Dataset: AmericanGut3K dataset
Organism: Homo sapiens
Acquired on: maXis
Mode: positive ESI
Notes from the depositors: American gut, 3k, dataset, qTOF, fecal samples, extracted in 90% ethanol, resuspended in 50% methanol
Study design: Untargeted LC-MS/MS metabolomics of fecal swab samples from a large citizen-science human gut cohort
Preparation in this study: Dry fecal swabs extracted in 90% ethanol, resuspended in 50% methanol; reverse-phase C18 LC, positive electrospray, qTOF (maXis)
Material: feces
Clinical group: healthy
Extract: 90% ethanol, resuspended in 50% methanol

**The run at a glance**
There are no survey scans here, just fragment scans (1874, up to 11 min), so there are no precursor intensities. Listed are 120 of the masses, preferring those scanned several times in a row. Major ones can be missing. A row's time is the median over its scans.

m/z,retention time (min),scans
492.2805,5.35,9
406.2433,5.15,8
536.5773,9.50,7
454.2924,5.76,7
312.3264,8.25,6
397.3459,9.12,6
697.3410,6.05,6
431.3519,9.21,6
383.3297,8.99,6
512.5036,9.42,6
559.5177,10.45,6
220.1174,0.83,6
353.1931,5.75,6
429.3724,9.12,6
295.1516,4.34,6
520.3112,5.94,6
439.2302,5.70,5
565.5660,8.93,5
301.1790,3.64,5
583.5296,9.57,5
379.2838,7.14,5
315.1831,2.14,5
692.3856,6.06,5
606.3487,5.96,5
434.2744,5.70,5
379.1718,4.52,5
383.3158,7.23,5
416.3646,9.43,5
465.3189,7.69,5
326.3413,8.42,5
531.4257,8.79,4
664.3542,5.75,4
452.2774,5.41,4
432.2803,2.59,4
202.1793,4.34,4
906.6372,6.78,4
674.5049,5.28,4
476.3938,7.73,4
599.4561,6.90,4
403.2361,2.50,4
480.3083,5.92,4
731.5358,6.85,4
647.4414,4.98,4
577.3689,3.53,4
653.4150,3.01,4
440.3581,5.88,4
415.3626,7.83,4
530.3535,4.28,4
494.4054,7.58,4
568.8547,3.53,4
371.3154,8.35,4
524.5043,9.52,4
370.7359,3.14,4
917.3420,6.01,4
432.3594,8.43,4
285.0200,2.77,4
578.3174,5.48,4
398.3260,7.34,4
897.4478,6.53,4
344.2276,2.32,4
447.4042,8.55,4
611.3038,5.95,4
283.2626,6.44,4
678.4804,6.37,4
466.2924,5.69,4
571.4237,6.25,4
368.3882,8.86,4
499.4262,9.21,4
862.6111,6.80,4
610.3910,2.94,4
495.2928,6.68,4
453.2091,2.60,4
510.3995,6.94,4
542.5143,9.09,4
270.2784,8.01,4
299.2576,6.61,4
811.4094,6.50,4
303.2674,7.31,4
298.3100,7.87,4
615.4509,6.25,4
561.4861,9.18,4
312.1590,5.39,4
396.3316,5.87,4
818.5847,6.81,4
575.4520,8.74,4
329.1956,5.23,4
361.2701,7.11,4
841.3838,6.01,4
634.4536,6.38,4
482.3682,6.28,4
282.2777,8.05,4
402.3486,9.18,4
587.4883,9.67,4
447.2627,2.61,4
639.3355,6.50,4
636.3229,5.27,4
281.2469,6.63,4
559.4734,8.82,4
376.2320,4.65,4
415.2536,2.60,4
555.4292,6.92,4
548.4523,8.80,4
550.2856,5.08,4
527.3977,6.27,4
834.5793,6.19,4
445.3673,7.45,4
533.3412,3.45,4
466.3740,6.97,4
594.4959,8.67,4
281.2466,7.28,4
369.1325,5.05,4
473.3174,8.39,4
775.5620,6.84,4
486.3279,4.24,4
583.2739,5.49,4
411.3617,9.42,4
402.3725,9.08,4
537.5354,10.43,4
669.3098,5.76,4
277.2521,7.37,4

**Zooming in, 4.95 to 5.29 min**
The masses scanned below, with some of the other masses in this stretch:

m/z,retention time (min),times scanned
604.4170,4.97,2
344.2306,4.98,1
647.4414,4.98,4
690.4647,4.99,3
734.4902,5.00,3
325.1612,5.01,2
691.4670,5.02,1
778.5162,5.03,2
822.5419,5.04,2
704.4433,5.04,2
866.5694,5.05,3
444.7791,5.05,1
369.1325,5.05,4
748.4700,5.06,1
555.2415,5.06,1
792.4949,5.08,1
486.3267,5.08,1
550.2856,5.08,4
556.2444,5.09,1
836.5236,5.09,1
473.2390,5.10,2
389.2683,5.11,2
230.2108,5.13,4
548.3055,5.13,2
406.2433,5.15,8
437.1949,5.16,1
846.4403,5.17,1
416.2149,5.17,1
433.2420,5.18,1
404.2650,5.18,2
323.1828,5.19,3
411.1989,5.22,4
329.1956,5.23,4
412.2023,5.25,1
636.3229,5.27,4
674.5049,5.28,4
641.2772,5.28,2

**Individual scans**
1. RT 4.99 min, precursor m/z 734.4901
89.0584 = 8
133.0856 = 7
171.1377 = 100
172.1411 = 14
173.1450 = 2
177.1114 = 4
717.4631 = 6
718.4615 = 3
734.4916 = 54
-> Likely CCCCCCCC(=O)OCCOCCOCCOCCOCCOCCOCCOCCOCCOCCOCCOCCOCCO (C34H68O15, [M+NH4]+). Estimated probability 0.74. Likely class: Fatty Acyls.
Peaks:
  133.0856 C6H13O3+
  171.1377 C10H19O2+
  717.4631 C34H69O15+ (loss of NH3)
  734.4916 C34H72NO15+ (precursor)
Ranked candidates for C34H68O15 [M+NH4]+:
  CCCCCCCC(=O)OCCOCCOCCOCCOCCOCCOCCOCCOCCOCCOCCOCCOCCO, p=74%
  CCCCC(CC)C(=O)OCCOCCOCCOCCOCCOCCOCCOCCOCCOCCOCCOCCOCCO, p=4%
  something else, p=22%

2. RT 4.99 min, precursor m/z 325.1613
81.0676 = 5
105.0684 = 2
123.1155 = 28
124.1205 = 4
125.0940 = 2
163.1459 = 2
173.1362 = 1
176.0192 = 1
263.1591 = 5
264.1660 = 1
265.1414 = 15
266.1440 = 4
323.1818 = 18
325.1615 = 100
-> Ion formula probably C15H26NaO6+. A better scan would help confirm this.

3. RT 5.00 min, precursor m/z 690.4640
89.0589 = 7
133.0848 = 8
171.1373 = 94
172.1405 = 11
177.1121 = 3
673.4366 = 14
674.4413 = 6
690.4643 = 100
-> Likely CCCCCCCC(=O)OCCOCCOCCOCCOCCOCCOCCOCCOCCOCCOCCOCCO (C32H64O14, [M+NH4]+). Estimated probability 0.78. Likely class: Fatty Acyls.
Peaks:
  89.0589 C4H9O2+
  133.0848 C6H13O3+
  171.1373 C10H19O2+
  673.4366 C32H65O14+ (loss of NH3)
  690.4643 C32H68NO14+ (precursor)
Ranked candidates for C32H64O14 [M+NH4]+:
  CCCCCCCC(=O)OCCOCCOCCOCCOCCOCCOCCOCCOCCOCCOCCOCCO, p=78%
  something else, p=22%

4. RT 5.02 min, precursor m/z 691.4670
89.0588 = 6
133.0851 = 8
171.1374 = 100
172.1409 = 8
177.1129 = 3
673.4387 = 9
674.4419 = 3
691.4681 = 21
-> Likely CCCCCCCC(=O)OCCOCCOCCOCCOCCOCCOCCOCCOCCOCCOCCOCCO (C32H64O14, [M+NH4]+). Estimated probability 0.71. Likely class: Fatty Acyls. The selected precursor is its M+1 isotope peak.

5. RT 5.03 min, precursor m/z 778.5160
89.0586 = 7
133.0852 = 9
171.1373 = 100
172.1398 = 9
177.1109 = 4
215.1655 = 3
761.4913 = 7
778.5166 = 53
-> Likely CCCCCCCC(=O)OCCOCCOCCOCCOCCOCCOCCOCCOCCOCCOCCOCCOCCOCCO (C36H72O16, [M+NH4]+). Estimated probability 0.72. Likely class: Fatty Acyls.
Peaks:
  89.0586 C4H9O2+
  133.0852 C6H13O3+
  171.1373 C10H19O2+
  761.4913 C36H73O16+ (loss of NH3)
  778.5166 C36H76NO16+ (precursor)
Ranked candidates for C36H72O16 [M+NH4]+:
  CCCCCCCC(=O)OCCOCCOCCOCCOCCOCCOCCOCCOCCOCCOCCOCCOCCOCCO, p=72%
  CCCCC(CC)C(=O)OCCOCCOCCOCCOCCOCCOCCOCCOCCOCCOCCOCCOCCOCCO, p=4%
  something else, p=24%

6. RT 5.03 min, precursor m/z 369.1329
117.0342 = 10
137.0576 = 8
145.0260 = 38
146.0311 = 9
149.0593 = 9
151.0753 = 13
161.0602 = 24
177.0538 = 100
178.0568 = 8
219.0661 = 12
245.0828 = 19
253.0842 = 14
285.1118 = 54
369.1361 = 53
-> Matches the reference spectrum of curcumin. Formula C21H20O6, ion [M+H]+, structure COc1cc(C=CC(=O)CC(=O)C=Cc2ccc(O)c(OC)c2)ccc1O. Alternative with the same formula: COc1cc(C=CC(=O)C=C(O)C=Cc2ccc(O)c(OC)c2)ccc1O. Compound class: Diarylheptanoids.
Peaks:
  117.0342 C8H5O+
  149.0593 C9H9O2+
  151.0753 C9H11O2+
  161.0602 C10H9O2+
  177.0538 C10H9O3+ (loss of C11H12O3)
  219.0661 C12H11O4+ (loss of C9H10O2)
  253.0842 C16H13O3+ (loss of C5H8O3)
  285.1118 C17H17O4+ (loss of C4H4O2)
  369.1361 C21H21O6+ (precursor)

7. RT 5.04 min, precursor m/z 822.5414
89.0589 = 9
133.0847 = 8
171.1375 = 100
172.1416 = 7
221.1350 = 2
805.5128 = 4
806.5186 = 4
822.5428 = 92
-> Likely CCCCCCCC(=O)OCCOCCOCCOCCOCCOCCOCCOCCOCCOCCOCCOCCOCCOCCOCCO (C38H76O17, [M+NH4]+). Estimated probability 0.73. Likely class: Fatty Acyls.
Peaks:
  89.0589 C4H9O2+
  133.0847 C6H13O3+
  171.1375 C10H19O2+
  822.5428 C38H80NO17+ (precursor)
Ranked candidates for C38H76O17 [M+NH4]+:
  CCCCCCCC(=O)OCCOCCOCCOCCOCCOCCOCCOCCOCCOCCOCCOCCOCCOCCOCCO, p=73%
  CCCCC(CC)C(=O)OCCOCCOCCOCCOCCOCCOCCOCCOCCOCCOCCOCCOCCOCCOCCO, p=4%
  something else, p=23%

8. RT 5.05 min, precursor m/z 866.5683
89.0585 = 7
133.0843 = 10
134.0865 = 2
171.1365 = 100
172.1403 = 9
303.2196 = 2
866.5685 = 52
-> Likely formula C20H40O9 ([2M+NH4]+, ion C40H84NO18+). Another ion of the same compound would help confirm this. Estimated probability 0.75.
Peaks:
  89.0585 C4H9O2+
  171.1365 C10H19O2+
  866.5685 C40H84NO18+ (precursor)

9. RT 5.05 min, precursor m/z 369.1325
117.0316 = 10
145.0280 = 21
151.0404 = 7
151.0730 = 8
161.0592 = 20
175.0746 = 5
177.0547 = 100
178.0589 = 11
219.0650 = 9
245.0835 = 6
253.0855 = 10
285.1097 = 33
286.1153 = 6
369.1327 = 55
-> curcumin, C21H20O6, [M+H]+, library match (level 2). SMILES C(=Cc1ccc(O)c(OC)c1)C(=O)CC(=O)C=Cc1ccc(O)c(OC)c1 The isomer COc1cc(C=CC(=O)C=C(O)C=Cc2ccc(O)c(OC)c2)ccc1O fits about as well. Compound class: Diarylheptanoids.
Peaks:
  145.0280 C9H5O2+
  161.0592 C10H9O2+
  175.0746 C11H11O2+ (loss of C10H10O4)
  177.0547 C10H9O3+ (loss of C11H12O3)
  219.0650 C12H11O4+ (loss of C9H10O2)
  253.0855 C16H13O3+ (loss of C5H8O3)
  285.1097 C17H17O4+ (loss of C4H4O2)
  369.1327 C21H21O6+ (precursor)

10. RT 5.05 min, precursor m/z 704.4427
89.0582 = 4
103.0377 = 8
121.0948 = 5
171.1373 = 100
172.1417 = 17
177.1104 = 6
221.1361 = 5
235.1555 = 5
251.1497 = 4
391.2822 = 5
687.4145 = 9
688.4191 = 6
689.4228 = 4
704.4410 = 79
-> Ion formula probably C32H66NO15+. Estimated probability 0.62. Likely class: Carboxylic acids and derivatives.
Peaks:
  103.0377 C4H7O3+
  171.1373 C10H19O2+
  687.4145 C32H63O15+ (loss of NH3)
  704.4410 C32H66NO15+ (precursor)

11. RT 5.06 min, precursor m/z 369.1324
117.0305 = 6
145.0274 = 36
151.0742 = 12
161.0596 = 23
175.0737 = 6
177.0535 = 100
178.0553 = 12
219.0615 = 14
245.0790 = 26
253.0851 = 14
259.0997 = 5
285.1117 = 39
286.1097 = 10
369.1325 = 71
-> Neutral formula C21H20O6 ([M+H]+); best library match curcumin, SMILES COc1cc(C=CC(=O)CC(=O)C=Cc2ccc(O)c(OC)c2)ccc1O. The spectrum does not separate it from COc1ccc(C=CC(=O)CC(=O)C=Cc2cccc(O)c2OC)cc1O. Compound class: Phenylpropanoids and polyketides / Diarylheptanoids.
Peaks:
  145.0274 C9H5O2+
  151.0742 C9H11O2+
  161.0596 C10H9O2+
  177.0535 C10H9O3+ (loss of C11H12O3)
  245.0790 C14H13O4+ (loss of C7H8O2)
  253.0851 C16H13O3+ (loss of C5H8O3)
  285.1117 C17H17O4+ (loss of C4H4O2)
  369.1325 C21H21O6+ (precursor)

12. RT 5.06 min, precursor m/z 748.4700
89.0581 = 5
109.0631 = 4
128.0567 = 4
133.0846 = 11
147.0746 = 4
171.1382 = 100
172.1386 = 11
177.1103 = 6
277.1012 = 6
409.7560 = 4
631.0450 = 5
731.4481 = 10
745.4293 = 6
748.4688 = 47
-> Likely formula C34H66O16 ([M+NH4]+, ion C34H70NO16+). Estimated probability 0.92. Likely class: Carboxylic acids and derivatives. A better scan would help confirm this.
Peaks:
  171.1382 C10H19O2+
  277.1012 C22H13+
  748.4688 C34H70NO16+ (precursor)
Ranked candidates for C34H66O16 [M+NH4]+:
  CCCCCCCC(=O)OCCOCCOCCOCCOCCOCCOCCOCCOCCOCCOCCOCCOCC(=O)O, p=42%
  something else, p=58%

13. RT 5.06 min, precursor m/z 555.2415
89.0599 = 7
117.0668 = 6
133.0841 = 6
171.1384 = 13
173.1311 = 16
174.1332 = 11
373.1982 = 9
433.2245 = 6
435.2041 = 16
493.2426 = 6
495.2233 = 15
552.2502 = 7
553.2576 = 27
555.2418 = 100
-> Ion formula probably C25H40NaO12+. A better scan would help confirm this.

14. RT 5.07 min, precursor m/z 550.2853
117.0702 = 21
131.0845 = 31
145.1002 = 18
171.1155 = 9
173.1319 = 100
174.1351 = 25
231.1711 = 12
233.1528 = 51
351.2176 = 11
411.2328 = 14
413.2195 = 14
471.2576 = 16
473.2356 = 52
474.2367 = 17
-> Ion formula probably C25H44NO12+. A better scan would help confirm this. Estimated probability 0.81.
Peaks:
  117.0702 C9H9+
  131.0845 C10H11+
  145.1002 C11H13+
  171.1155 C13H15+
  173.1319 C13H17+
  233.1528 C15H21O2+
  351.2176 C20H31O5+ (loss of C5H13NO7)
  413.2195 C24H31NO5+•
  471.2576 C24H39O9+ (loss of CH5NO3)
  473.2356 C23H37O10+ (loss of C2H7NO2)

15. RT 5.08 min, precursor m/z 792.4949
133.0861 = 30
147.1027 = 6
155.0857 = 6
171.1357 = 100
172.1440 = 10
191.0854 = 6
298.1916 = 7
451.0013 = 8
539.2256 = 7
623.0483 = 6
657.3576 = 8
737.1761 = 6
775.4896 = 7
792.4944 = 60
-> The ion is C36H74NO17+. A better scan would help confirm this. Much of the strong signal is not assigned to this ion.

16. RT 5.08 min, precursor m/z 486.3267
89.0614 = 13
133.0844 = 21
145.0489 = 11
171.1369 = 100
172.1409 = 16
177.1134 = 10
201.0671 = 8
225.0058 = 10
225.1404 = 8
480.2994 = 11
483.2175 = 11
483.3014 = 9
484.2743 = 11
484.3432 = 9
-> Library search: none. No confident formula.

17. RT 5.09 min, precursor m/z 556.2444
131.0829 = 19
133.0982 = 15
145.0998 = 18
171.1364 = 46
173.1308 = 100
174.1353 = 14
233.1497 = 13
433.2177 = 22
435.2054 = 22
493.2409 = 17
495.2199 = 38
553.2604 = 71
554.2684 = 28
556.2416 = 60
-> Ion formula probably C25H40NaO12+. The selected precursor is its M+1 isotope peak. Estimated probability 0.55.

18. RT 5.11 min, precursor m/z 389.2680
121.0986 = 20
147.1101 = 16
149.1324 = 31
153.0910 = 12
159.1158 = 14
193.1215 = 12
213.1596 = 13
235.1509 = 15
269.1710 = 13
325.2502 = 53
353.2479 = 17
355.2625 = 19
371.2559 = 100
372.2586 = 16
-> Likely formula C24H36O4 ([M+H]+, ion C24H37O4+). Estimated probability 0.73. Likely class: Steroids and steroid derivatives.
Peaks:
  149.1324 C11H17+
  153.0910 C9H13O2+
  159.1158 C12H15+
  193.1215 C12H17O2+ (loss of C12H20O2)
  325.2502 C23H33O+ (loss of CH2O2 + H2O)
  353.2479 C24H33O2+ (loss of 2 H2O)
  371.2559 C24H35O3+ (loss of H2O)
Ranked candidates for C24H36O4 [M+H]+:
  3,12-Diketocholanic acid, CC(CCC(=O)O)C1CCC2C3CCC4CC(=O)CCC4(C)C3CC(=O)C12C, p=24%
  3alpha-Hydroxy-12-oxo-5beta-chol-8-en-24-oic Acid, CC(CCC(=O)O)C1CCC2C3=C(CC(=O)C21C)C1(C)CCC(O)CC1CC3, p=4%
  something else, p=72%

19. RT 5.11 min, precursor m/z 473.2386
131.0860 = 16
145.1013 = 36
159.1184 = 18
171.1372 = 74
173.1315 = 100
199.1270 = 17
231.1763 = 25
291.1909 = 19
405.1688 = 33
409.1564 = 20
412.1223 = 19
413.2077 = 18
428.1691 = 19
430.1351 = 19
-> Ion formula probably C23H37O10+.

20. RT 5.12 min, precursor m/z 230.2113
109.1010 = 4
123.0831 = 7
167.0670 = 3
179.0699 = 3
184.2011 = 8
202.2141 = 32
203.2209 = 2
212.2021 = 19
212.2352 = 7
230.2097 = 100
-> The ion is C13H28NO2+. A better scan would help confirm this.

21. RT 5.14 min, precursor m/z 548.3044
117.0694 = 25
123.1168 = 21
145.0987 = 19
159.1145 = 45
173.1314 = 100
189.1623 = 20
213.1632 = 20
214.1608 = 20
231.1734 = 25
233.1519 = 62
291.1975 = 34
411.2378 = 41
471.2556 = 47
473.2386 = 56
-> Ion formula probably C26H46NO11+. A better scan would help confirm this. Estimated probability 0.74.
Peaks:
  117.0694 C9H9+
  123.1168 C9H15+
  173.1314 C13H17+
  189.1623 C14H21+
  213.1632 C16H21+
  231.1734 C16H23O+
  233.1519 C15H21O2+
  291.1975 C21H25N+•
  411.2378 C22H35O7+ (loss of C4H11NO4)
  471.2556 C24H39O9+ (loss of C2H7NO2)
  473.2386 C23H37O10+ (loss of C3H9NO)

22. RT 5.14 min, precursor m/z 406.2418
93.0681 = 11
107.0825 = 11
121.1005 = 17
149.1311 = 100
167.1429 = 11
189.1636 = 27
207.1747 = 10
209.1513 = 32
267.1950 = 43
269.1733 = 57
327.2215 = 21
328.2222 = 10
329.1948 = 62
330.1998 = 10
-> Ion formula probably C19H36NO8+. A better scan would help confirm this. Estimated probability 0.80.
Peaks:
  121.1005 C9H13+
  167.1429 C11H19O+
  189.1636 C14H21+
  207.1747 C14H23O+ (loss of C5H13NO7)
  267.1950 C16H27O3+ (loss of C3H9NO5)
  269.1733 C15H25O4+ (loss of C4H11NO4)
  329.1948 C17H29O6+ (loss of C2H7NO2)

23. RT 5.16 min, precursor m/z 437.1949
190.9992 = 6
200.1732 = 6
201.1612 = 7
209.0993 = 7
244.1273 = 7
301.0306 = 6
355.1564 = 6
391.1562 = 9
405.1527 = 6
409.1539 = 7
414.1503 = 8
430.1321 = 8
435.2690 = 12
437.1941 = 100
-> Ion formula probably C24H30NaO6+. A better scan would help confirm this.

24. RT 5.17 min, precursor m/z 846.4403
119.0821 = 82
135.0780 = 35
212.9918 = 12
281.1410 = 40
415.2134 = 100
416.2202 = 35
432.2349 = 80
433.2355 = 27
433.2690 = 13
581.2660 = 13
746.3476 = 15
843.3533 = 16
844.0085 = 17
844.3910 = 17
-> Ion formula probably C48H64NO12+. Another ion of the same compound would help confirm this. Estimated probability 0.71.
Peaks:
  281.1410 C18H19NO2+•
  415.2134 C27H29NO3+•
  416.2202 C27H30NO3+
  746.3476 C42H52NO11+ (loss of C6H12O)

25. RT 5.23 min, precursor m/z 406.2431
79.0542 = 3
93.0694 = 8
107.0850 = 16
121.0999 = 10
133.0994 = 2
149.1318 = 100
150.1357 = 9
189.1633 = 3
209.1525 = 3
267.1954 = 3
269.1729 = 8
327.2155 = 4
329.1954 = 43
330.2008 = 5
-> Likely formula C19H32O8 ([M+NH4]+, ion C19H36NO8+). Estimated probability 0.99. Likely class: Carboxylic acids and derivatives.
Peaks:
  93.0694 C7H9+
  107.0850 C8H11+
  121.0999 C9H13+
  149.1318 C11H17+
  269.1729 C15H25O4+ (loss of C4H11NO4)
  327.2155 C18H31O5+ (loss of CH5NO3)
  329.1954 C17H29O6+ (loss of C2H7NO2)

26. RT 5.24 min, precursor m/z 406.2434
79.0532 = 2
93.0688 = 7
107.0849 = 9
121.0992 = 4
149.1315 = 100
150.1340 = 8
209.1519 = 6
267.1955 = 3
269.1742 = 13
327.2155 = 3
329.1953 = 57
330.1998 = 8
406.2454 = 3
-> Likely formula C19H32O8 ([M+NH4]+, ion C19H36NO8+). Estimated probability 0.99. Likely class: Carboxylic acids and derivatives.
Peaks:
  93.0688 C7H9+
  107.0849 C8H11+
  149.1315 C11H17+
  209.1519 C13H21O2+ (loss of C6H15NO6)
  269.1742 C15H25O4+ (loss of C4H11NO4)
  329.1953 C17H29O6+ (loss of C2H7NO2)
  406.2454 C19H36NO8+ (precursor)

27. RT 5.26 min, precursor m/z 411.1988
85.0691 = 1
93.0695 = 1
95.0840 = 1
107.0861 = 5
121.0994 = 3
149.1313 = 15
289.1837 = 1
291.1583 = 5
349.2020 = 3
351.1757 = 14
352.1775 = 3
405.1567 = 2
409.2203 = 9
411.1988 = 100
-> Comes out with scan 25, and together they fit one molecule, C19H32O8, as [M+NH4]+ there and [M+Na]+ here. So this ion is probably C19H32NaO8+.
Peaks:
  93.0695 C7H9+
  107.0861 C8H11+
  149.1313 C11H17+
  291.1583 C17H23O4+
  351.1757 C17H28NaO6+ (loss of C2H4O2)
  411.1988 C19H32NaO8+ (precursor)

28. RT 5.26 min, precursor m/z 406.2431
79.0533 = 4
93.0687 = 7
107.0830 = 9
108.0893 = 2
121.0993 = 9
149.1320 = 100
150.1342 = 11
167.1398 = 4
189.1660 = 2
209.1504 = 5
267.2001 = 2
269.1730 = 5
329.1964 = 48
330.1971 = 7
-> Likely formula C19H32O8 ([M+NH4]+, ion C19H36NO8+). Estimated probability 0.99. Likely class: Carboxylic acids and derivatives.
Peaks:
  79.0533 C6H7+
  93.0687 C7H9+
  149.1320 C11H17+
  269.1730 C15H25O4+ (loss of C4H11NO4)
  329.1964 C17H29O6+ (loss of C2H7NO2)

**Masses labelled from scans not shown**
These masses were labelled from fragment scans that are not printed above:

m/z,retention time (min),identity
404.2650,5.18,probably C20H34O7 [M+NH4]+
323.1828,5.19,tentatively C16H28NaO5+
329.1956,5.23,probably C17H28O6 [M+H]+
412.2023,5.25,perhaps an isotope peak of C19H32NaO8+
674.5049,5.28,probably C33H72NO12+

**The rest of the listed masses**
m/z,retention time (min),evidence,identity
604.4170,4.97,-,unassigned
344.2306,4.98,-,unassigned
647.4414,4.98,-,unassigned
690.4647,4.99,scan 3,"likely CCCCCCCC(=O)OCCOCCOCCOCCOCCOCCOCCOCCOCCOCCOCCOCCO, C32H64O14 [M+NH4]+, usually a lab contaminant"
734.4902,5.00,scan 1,"likely CCCCCCCC(=O)OCCOCCOCCOCCOCCOCCOCCOCCOCCOCCOCCOCCOCCO, C34H68O15 [M+NH4]+, usually a lab contaminant"
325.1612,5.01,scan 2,tentatively C15H26NaO6+
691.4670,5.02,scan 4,perhaps an isotope peak of C32H68NO14+
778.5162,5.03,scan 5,"likely CCCCCCCC(=O)OCCOCCOCCOCCOCCOCCOCCOCCOCCOCCOCCOCCOCCOCCO, C36H72O16 [M+NH4]+, usually a lab contaminant"
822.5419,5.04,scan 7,"likely CCCCCCCC(=O)OCCOCCOCCOCCOCCOCCOCCOCCOCCOCCOCCOCCOCCOCCOCCO, C38H76O17 [M+NH4]+, usually a lab contaminant"
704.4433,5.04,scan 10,tentatively C32H66NO15+
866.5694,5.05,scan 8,"probably C20H40O9 [2M+NH4]+, in a PEG-type series, so probably a contaminant"
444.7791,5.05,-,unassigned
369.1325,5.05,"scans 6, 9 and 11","putatively curcumin or an isomer, C21H20O6 [M+H]+"
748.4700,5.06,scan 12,probably C34H66O16 [M+NH4]+
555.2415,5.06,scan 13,tentatively C25H40NaO12+
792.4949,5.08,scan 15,probably C36H74NO17+ (the spectrum may be mixed)
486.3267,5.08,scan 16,unassigned
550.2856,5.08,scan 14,tentatively C25H44NO12+
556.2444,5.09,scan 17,perhaps an isotope peak of C25H40NaO12+
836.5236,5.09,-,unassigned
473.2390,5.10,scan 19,tentatively C23H37O10+
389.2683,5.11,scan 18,probably C24H36O4 [M+H]+
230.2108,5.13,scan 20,probably C13H28NO2+
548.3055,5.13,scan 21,tentatively C26H46NO11+
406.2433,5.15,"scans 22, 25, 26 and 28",probably C19H32O8 [M+NH4]+
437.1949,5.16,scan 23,tentatively C24H30NaO6+
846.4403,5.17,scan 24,tentatively C48H64NO12+
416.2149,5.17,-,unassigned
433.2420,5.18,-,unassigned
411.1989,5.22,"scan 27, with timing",probably [M+Na]+ of the molecule that gives 406.2433 (C19H32O8)
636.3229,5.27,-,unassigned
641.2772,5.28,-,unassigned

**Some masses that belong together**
- At 5.15 min, 2 masses probably come from one molecule, C19H32O8: 406.2433 [M+NH4]+ and 411.1989 [M+Na]+.